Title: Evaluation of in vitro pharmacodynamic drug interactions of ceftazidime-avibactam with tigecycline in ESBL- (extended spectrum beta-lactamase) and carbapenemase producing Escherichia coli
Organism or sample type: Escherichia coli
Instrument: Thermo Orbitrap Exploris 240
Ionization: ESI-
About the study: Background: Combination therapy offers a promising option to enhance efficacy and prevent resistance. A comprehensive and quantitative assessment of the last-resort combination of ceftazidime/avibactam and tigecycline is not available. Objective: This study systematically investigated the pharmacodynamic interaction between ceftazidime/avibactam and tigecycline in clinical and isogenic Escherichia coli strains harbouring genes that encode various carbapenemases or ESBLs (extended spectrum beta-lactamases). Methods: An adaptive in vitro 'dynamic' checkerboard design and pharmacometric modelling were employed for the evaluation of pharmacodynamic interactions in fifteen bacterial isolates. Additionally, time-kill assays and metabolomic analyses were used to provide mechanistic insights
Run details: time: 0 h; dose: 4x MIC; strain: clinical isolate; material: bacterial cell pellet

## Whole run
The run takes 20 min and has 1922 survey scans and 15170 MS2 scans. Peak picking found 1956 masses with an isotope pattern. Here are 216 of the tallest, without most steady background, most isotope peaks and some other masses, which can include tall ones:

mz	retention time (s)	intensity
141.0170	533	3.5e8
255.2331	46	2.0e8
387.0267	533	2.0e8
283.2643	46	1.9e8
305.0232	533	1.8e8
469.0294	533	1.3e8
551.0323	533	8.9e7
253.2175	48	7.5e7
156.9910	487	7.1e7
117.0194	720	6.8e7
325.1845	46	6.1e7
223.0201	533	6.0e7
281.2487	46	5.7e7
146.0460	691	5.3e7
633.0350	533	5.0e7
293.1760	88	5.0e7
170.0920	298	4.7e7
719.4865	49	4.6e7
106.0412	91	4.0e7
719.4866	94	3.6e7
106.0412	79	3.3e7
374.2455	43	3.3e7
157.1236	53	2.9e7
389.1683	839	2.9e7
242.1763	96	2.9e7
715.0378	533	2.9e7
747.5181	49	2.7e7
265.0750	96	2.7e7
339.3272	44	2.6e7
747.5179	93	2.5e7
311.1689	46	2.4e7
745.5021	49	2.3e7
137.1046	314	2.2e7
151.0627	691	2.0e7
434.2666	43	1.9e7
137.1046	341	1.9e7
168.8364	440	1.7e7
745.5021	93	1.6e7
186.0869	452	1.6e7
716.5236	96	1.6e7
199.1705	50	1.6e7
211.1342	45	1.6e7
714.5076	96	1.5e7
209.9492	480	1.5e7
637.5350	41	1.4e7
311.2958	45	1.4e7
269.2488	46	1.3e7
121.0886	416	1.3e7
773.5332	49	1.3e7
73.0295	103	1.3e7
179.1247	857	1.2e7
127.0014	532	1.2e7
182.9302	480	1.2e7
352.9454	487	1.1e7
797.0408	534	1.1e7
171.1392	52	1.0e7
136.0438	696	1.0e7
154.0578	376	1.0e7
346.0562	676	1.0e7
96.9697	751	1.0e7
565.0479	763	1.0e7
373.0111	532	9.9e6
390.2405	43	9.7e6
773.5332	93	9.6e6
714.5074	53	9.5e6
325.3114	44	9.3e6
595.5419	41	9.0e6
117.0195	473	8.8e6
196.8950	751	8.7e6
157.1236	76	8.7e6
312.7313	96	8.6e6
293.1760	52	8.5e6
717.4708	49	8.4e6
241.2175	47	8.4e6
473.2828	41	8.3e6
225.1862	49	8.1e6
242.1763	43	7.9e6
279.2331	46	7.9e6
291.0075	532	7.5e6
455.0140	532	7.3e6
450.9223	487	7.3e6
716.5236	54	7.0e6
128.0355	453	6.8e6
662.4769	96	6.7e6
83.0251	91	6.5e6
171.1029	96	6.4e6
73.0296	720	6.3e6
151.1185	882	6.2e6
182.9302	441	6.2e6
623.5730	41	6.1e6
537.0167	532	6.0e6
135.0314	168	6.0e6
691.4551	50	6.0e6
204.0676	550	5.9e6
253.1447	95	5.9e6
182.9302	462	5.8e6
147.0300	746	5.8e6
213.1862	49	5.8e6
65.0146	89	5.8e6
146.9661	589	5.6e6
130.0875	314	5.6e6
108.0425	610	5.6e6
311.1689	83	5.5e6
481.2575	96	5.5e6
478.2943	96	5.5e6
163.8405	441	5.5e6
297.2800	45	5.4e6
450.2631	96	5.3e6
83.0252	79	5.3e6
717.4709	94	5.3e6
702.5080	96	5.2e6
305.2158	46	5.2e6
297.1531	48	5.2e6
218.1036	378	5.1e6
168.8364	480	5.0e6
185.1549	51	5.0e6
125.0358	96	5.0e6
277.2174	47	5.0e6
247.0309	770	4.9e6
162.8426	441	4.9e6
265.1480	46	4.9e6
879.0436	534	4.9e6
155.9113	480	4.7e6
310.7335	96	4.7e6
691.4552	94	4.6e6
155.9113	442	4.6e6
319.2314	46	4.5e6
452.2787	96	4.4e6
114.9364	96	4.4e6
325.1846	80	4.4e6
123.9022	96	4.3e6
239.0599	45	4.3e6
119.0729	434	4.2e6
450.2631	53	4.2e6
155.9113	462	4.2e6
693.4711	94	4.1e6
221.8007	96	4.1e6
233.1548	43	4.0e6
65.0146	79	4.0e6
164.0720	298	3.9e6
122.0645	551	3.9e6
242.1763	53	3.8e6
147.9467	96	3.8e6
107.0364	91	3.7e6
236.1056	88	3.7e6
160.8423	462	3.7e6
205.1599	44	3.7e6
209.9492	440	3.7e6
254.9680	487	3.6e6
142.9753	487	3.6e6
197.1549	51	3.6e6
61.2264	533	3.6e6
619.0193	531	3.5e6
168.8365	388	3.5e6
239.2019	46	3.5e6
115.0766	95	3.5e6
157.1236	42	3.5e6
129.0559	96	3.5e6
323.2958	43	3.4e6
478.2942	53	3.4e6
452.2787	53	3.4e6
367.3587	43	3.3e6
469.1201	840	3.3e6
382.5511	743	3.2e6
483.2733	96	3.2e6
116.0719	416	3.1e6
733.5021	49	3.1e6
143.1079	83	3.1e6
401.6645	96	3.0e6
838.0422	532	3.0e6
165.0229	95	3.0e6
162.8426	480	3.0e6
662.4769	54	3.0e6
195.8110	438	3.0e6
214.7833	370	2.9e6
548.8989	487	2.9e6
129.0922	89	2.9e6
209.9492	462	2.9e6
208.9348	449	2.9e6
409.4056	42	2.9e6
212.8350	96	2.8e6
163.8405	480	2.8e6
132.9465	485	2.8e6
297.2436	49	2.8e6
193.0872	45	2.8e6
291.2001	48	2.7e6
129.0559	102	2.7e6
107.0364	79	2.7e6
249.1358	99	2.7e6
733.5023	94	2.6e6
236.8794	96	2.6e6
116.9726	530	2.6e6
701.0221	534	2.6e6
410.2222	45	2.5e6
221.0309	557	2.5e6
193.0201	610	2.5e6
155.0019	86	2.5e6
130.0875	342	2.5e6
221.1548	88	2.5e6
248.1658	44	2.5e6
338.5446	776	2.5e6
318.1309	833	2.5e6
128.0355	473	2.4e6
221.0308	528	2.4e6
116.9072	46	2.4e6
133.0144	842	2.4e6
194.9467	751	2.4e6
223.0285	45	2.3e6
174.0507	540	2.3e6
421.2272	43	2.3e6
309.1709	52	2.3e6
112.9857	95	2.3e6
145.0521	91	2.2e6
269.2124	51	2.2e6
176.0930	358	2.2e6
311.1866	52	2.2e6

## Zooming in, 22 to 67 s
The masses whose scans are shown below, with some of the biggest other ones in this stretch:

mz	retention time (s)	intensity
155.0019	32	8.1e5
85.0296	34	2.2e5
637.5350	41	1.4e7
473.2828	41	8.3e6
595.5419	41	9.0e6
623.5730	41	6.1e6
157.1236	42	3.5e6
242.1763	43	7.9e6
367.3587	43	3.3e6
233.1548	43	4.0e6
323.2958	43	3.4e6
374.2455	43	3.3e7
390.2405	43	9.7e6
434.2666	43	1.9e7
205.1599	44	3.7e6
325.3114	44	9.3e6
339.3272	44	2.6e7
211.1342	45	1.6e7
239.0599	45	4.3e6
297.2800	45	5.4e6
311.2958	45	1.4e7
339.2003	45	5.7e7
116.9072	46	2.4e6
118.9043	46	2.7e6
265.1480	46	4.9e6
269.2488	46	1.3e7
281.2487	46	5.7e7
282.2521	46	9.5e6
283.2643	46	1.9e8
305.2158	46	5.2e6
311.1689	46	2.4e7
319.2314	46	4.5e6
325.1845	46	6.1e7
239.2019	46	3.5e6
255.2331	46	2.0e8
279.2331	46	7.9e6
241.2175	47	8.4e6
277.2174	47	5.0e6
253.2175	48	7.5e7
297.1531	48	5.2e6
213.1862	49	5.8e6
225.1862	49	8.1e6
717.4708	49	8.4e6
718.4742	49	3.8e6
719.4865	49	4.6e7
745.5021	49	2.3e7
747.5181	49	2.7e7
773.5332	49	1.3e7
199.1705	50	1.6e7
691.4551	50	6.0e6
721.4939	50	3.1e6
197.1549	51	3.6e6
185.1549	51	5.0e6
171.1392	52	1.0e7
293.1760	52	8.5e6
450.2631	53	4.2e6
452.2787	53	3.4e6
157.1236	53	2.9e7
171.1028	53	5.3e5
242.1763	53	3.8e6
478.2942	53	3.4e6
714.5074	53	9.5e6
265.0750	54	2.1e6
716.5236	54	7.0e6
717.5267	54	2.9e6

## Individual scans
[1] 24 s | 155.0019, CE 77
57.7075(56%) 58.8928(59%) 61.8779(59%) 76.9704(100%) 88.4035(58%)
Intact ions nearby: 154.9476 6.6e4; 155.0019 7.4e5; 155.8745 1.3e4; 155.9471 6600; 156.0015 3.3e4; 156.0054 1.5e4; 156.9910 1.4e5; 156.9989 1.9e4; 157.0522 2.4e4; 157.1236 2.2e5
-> Tentative composition C3H7O5S-. This scan alone may not settle the call.

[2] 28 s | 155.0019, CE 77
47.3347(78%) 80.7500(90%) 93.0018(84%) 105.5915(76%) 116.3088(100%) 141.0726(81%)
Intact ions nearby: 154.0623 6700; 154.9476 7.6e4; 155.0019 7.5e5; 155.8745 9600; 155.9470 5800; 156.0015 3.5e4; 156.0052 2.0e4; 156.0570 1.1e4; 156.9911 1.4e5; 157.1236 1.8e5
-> Tentative composition C3H7O5S-. This scan alone may not settle the call. Much of the strong signal is not assigned to this ion.

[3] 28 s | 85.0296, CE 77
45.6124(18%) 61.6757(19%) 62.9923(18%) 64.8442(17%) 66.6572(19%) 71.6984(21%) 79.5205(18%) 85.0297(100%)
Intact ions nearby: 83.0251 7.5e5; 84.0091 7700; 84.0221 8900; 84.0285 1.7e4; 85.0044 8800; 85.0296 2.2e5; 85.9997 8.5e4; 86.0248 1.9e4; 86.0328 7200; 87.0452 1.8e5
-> Composition C4H5O2-; not identified further. This scan alone may not settle the call. Much of the strong signal is not assigned to this ion.

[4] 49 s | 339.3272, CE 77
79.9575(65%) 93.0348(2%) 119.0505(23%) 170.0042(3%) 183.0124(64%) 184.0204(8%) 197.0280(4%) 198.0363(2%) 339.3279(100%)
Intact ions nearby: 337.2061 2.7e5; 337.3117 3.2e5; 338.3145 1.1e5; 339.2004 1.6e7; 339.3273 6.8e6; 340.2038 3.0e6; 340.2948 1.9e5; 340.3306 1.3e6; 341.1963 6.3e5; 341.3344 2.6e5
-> Tentative composition C22H43O2-. The spectrum may be mixed.

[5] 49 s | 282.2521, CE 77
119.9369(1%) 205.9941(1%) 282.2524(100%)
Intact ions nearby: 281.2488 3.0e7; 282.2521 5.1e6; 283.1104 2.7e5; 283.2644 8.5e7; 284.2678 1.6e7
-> Tentative composition C18H33O2-. What was isolated is the M+1 isotope of that ion.

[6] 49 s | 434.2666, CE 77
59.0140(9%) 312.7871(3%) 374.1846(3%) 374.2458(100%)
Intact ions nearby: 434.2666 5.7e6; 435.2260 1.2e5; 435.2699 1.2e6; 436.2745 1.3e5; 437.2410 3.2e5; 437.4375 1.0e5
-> C23H36N3O5-; most likely C21H33N3O3 as [M+CH3COO]-. No structure assigned. Confidence 0.78. Likely class: Benzene and substituted derivatives.
Fragment ions: 59.0140 C2H3O2-; 374.2458 C21H32N3O3- (C2H4O2 lost)
Ranked candidates for C21H33N3O3 [M+CH3COO]-: CC(C)(C)C(=O)Nc1cc(NC(=O)C(C)(C)C)cc(NC(=O)C(C)(C)C)c1 (0.49); N-[3,5-bis(3-methylbutanoylamino)phenyl]-3-methylbutanamide, CC(C)CC(=O)Nc1cc(NC(=O)CC(C)C)cc(NC(=O)CC(C)C)c1 (0.04); something else (0.47)

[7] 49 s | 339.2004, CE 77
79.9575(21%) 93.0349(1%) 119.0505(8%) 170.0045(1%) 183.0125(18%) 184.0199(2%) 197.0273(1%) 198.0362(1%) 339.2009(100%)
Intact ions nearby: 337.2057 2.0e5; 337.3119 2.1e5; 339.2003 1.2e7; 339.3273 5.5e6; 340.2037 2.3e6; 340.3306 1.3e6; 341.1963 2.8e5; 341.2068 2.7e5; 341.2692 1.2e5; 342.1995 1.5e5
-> Probably not a sample metabolite as such: calcium adduct ion, CaC13H35N2O3S-. Confidence 0.50.

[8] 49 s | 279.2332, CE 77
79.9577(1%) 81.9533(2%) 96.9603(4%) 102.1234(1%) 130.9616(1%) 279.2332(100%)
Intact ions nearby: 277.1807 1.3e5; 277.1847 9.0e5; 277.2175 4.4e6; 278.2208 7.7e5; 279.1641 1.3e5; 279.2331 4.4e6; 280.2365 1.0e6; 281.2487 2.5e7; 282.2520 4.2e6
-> Tentative composition C18H31O2-.

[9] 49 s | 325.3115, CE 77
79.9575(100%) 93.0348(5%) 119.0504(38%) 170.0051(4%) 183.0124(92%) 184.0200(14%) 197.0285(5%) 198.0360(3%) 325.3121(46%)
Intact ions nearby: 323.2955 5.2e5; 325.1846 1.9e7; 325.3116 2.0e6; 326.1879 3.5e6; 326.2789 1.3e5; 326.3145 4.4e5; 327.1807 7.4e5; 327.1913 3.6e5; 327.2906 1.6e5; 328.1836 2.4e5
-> Tentative composition C21H41O2-. The spectrum may be mixed.

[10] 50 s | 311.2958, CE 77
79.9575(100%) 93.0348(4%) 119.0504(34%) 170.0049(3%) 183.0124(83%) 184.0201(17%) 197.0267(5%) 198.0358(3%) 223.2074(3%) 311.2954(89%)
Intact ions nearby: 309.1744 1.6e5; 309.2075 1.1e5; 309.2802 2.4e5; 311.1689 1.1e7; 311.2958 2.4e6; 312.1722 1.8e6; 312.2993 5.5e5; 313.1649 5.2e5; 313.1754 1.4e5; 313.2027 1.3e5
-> C20H39O2-; most likely C20H40O2 as [M-H]-. No structure assigned. The spectrum may be mixed.

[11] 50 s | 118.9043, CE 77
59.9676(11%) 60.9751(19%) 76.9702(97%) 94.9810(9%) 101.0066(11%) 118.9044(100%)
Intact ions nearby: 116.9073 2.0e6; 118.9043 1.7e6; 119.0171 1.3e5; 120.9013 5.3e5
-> Reads as inorganic or metal-containing ion. Confidence 0.80.

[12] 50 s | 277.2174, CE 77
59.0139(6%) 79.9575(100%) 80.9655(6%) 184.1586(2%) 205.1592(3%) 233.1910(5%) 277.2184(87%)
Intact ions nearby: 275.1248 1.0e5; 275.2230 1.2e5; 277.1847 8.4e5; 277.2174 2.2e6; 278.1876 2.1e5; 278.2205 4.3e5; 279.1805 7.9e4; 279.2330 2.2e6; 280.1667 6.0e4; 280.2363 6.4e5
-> C18H29O2-; most likely C18H30O2 as [M-H]-. No structure assigned.

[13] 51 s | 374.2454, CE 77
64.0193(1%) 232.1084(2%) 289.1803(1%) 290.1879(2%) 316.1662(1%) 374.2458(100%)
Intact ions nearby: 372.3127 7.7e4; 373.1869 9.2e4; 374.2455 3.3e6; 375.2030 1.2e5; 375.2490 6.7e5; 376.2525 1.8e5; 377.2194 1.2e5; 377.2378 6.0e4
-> Comes out with scan 6, and together they fit one molecule, C21H33N3O3, as [M+CH3COO]- there and [M-H]- here. Tentatively CC(C)(C)C(=O)Nc1cc(NC(=O)C(C)(C)C)cc(NC(=O)C(C)(C)C)c1 (C21H33N3O3, [M-H]-). Confidence 0.55. Likely class: Benzene and substituted derivatives.
Fragment ions: 64.0193 C4H2N-; 290.1879 C16H24N3O2- (C5H8O lost); 316.1662 C17H22N3O3- (C4H10 lost); 374.2458 precursor
Ranked candidates for C21H33N3O3 [M-H]-: CC(C)(C)C(=O)Nc1cc(NC(=O)C(C)(C)C)cc(NC(=O)C(C)(C)C)c1 (0.55); something else (0.45)

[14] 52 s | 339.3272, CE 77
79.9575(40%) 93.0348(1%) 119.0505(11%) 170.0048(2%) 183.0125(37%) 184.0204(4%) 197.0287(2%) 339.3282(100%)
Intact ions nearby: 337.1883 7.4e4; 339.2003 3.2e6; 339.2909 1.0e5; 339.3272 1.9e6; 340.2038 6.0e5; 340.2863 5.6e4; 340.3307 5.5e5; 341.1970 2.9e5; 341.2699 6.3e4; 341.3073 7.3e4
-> Tentative composition C22H43O2-. The spectrum may be mixed.

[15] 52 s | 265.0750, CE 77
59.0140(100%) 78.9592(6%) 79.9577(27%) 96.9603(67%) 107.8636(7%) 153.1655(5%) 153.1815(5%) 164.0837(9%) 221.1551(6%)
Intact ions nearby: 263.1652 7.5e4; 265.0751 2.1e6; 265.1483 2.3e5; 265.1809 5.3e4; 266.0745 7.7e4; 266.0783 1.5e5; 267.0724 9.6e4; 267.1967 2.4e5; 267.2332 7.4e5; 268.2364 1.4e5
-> Tentative composition C10H17O6S-. Confidence 0.72.
Fragment ions: 59.0140 C2H3O2-; 96.9603 HO4S-

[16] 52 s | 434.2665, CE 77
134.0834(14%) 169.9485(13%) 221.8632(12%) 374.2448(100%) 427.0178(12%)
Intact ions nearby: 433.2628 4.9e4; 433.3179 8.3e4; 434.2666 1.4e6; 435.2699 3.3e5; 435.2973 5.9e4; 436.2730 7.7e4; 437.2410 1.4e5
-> Elutes with scan 13, and together they fit one molecule, C21H33N3O3, as [M-H]- there and [M+CH3COO]- here. The ion is then C23H36N3O5-.
Fragment ions: 134.0834 C5H12NO3-; 374.2448 C21H32N3O3- (C2H4O2 lost)

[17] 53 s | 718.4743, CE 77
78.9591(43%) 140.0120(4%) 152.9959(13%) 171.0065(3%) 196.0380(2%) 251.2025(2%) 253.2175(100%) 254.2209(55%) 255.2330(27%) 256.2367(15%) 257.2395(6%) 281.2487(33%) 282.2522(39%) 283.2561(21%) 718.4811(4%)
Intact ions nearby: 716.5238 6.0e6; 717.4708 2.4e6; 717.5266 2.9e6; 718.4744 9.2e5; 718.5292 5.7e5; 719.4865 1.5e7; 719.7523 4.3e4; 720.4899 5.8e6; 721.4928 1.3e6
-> Tentative composition C38H70O10P-.

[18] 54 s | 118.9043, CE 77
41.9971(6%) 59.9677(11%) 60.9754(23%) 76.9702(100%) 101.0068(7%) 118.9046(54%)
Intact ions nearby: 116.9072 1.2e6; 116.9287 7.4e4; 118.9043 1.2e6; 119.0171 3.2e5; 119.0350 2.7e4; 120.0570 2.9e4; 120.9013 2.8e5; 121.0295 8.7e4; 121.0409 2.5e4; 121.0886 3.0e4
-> Reads as inorganic or metal-containing ion. Confidence 0.80.

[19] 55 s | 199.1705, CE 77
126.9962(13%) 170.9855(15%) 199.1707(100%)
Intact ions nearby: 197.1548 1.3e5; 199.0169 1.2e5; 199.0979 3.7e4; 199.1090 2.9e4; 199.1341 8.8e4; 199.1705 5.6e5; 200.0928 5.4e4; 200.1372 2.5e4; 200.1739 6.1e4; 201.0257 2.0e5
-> Tentative composition C12H23O2-.

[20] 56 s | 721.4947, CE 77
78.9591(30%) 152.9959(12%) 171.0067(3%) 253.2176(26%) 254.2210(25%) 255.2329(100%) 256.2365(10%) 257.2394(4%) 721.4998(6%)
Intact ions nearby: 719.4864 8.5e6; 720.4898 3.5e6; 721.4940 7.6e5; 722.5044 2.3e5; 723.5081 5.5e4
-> Tentative composition C38H72O10P-.

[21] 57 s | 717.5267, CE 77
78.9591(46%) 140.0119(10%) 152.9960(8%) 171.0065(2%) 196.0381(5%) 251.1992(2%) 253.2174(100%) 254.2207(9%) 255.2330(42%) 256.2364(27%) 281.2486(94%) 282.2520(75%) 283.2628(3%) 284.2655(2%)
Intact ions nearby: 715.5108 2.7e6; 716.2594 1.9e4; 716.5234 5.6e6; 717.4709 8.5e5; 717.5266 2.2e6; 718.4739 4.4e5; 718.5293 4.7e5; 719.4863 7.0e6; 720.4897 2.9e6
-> A weak lead: PE 34:1, C39H76NO8P, [M-H]-. What was isolated is the M+1 isotope of that ion. Confidence 0.51.

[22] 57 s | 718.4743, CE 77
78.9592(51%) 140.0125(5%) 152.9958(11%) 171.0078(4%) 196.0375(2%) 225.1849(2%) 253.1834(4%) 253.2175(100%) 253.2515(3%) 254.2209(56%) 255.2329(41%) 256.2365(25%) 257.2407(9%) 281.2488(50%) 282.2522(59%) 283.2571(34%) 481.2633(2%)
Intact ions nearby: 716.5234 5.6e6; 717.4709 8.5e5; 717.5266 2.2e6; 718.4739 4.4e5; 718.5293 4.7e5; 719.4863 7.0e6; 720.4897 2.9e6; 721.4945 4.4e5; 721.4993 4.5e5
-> Tentative composition C38H70O10P-. The spectrum may be mixed.

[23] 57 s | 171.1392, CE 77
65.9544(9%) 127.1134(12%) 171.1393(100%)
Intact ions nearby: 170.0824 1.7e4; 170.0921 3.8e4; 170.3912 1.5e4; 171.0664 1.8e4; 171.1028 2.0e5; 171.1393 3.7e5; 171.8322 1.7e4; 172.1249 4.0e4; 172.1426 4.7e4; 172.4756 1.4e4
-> C10H19O2-; most likely C10H20O2 as [M-H]-. No structure assigned. This scan alone may not settle the call. Confidence 0.77.
Fragment ions: 127.1134 C8H15O- (C2H4O lost); 171.1393 precursor
Ranked candidates for C10H20O2 [M-H]-: 2-Ethylhexyl acetate, CCCCC(CC)COC(C)=O (0.10); something else (0.90)

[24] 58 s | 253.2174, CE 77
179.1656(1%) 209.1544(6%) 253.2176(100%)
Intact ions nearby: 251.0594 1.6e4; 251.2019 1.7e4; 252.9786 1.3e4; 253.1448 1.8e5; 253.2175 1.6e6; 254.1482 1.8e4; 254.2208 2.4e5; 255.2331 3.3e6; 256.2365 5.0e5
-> C16H29O2-; most likely C16H30O2 as [M-H]-. No structure assigned. This scan alone may not settle the call. Confidence 0.73.
Fragment ions: 209.1544 C13H21O2- (C3H8 lost); 253.2176 precursor

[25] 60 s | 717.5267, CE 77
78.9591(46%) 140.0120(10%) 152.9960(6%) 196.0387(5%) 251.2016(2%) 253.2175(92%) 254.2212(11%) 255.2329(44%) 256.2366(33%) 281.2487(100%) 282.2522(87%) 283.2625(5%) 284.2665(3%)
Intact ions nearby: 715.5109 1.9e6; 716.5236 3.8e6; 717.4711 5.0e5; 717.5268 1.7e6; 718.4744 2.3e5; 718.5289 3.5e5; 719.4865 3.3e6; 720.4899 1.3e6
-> A weak lead: PE 34:1, C39H76NO8P, [M-H]-. What was isolated is the M+1 isotope of that ion. Confidence 0.51.

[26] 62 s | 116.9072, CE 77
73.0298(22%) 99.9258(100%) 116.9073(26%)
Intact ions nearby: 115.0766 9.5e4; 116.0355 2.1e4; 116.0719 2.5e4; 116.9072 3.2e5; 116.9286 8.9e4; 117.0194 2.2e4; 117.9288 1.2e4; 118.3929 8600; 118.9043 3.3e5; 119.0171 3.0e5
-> Composition CCl3-; not identified further.

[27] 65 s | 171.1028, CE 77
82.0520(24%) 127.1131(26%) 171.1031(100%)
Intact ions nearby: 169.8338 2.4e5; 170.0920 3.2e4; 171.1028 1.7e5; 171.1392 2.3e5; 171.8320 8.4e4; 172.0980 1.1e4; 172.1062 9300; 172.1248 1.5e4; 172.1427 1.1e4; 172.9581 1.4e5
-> C9H15O3-; most likely C9H16O3 as [M-H]-. No structure assigned. This scan alone may not settle the call. Confidence 0.84. The spectrum may be mixed.
Fragment ions: 127.1131 C8H15O- (CO2 lost); 171.1031 precursor
Ranked candidates for C9H16O3 [M-H]-: 4-hydroperoxynon-3-enal, CCCCCC(=CCC=O)OO (0.13); FA 9:1+1O, O=CCCCCCCCC(=O)O (0.07); 8-oxo-nonanoic acid, CC(=O)CCCCCCC(=O)O (0.07); 6-methyl-7-oxooctanoic acid, CC(=O)C(C)CCCCC(=O)O (0.04); something else (0.69)

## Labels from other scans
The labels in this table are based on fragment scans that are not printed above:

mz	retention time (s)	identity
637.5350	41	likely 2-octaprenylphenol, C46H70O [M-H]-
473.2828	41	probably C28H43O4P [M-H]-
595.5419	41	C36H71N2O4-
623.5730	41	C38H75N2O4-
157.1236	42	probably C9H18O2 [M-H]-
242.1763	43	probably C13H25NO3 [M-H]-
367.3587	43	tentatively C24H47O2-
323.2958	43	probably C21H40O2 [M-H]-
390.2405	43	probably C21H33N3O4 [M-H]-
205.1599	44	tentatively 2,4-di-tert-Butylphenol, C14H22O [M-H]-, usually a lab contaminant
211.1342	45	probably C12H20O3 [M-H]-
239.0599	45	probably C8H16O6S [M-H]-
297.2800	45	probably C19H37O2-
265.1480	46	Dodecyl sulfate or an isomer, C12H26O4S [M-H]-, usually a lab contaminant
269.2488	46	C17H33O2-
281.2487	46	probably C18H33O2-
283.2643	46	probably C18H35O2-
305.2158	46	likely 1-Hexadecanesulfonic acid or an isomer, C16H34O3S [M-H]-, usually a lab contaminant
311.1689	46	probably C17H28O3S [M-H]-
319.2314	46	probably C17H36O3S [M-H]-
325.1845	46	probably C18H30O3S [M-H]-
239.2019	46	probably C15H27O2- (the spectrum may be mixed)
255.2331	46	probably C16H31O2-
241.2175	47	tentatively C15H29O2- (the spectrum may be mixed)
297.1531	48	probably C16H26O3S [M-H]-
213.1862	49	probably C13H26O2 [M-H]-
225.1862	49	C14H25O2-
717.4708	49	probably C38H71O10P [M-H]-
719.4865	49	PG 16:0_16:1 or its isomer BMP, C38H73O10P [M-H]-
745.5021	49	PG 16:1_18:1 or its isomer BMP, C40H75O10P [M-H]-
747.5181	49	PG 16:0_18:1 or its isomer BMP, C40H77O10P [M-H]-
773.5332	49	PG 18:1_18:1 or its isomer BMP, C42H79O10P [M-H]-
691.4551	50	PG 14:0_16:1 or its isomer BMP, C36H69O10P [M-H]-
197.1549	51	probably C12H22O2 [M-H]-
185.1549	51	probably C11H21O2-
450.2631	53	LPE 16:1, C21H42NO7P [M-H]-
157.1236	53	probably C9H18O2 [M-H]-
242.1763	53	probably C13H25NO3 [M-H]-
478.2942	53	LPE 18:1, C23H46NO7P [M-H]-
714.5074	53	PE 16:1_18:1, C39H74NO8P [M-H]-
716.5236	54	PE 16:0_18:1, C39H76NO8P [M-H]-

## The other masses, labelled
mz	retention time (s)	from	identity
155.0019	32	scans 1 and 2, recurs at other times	tentatively C3H7O5S- (perhaps background, or a peak's tail)
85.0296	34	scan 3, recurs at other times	probably C4H5O2- (the spectrum may be mixed) (perhaps background, or a peak's tail)
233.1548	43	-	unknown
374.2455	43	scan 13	tentatively CC(C)(C)C(=O)Nc1cc(NC(=O)C(C)(C)C)cc(NC(=O)C(C)(C)C)c1, C21H33N3O3 [M-H]-, usually a lab contaminant
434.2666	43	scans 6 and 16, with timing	probably [M+CH3COO]- of the molecule that gives 374.2455 (C21H33N3O3), usually a lab contaminant
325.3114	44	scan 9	tentatively C21H41O2- (the spectrum may be mixed)
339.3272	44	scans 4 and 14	tentatively C22H43O2- (the spectrum may be mixed)
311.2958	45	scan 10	probably C20H40O2 [M-H]- (the spectrum may be mixed)
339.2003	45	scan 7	probably a calcium adduct ion
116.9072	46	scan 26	probably CCl3-
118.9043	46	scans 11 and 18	probably an inorganic or metal-containing ion
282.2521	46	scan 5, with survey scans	probably an isotope peak of 281.2487
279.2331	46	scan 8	tentatively C18H31O2-
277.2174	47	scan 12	probably C18H30O2 [M-H]-
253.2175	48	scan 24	probably C16H30O2 [M-H]-
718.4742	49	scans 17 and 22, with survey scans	probably an isotope peak of 717.4708
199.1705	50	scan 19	tentatively C12H23O2-
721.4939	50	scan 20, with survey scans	probably an isotope peak of 719.4865
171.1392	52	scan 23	probably C10H20O2 [M-H]-
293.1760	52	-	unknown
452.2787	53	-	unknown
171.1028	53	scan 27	probably C9H16O3 [M-H]- (the spectrum may be mixed)
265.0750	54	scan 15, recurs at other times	tentatively C10H17O6S- (perhaps background, or a peak's tail)
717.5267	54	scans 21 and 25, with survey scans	probably an isotope peak of 716.5236

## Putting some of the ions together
- At 43 s, 2 masses probably come from one molecule, tentatively CC(C)(C)C(=O)Nc1cc(NC(=O)C(C)(C)C)cc(NC(=O)C(C)(C)C)c1 (C21H33N3O3), usually a lab contaminant: 374.2455 [M-H]- and 434.2666 [M+CH3COO]-.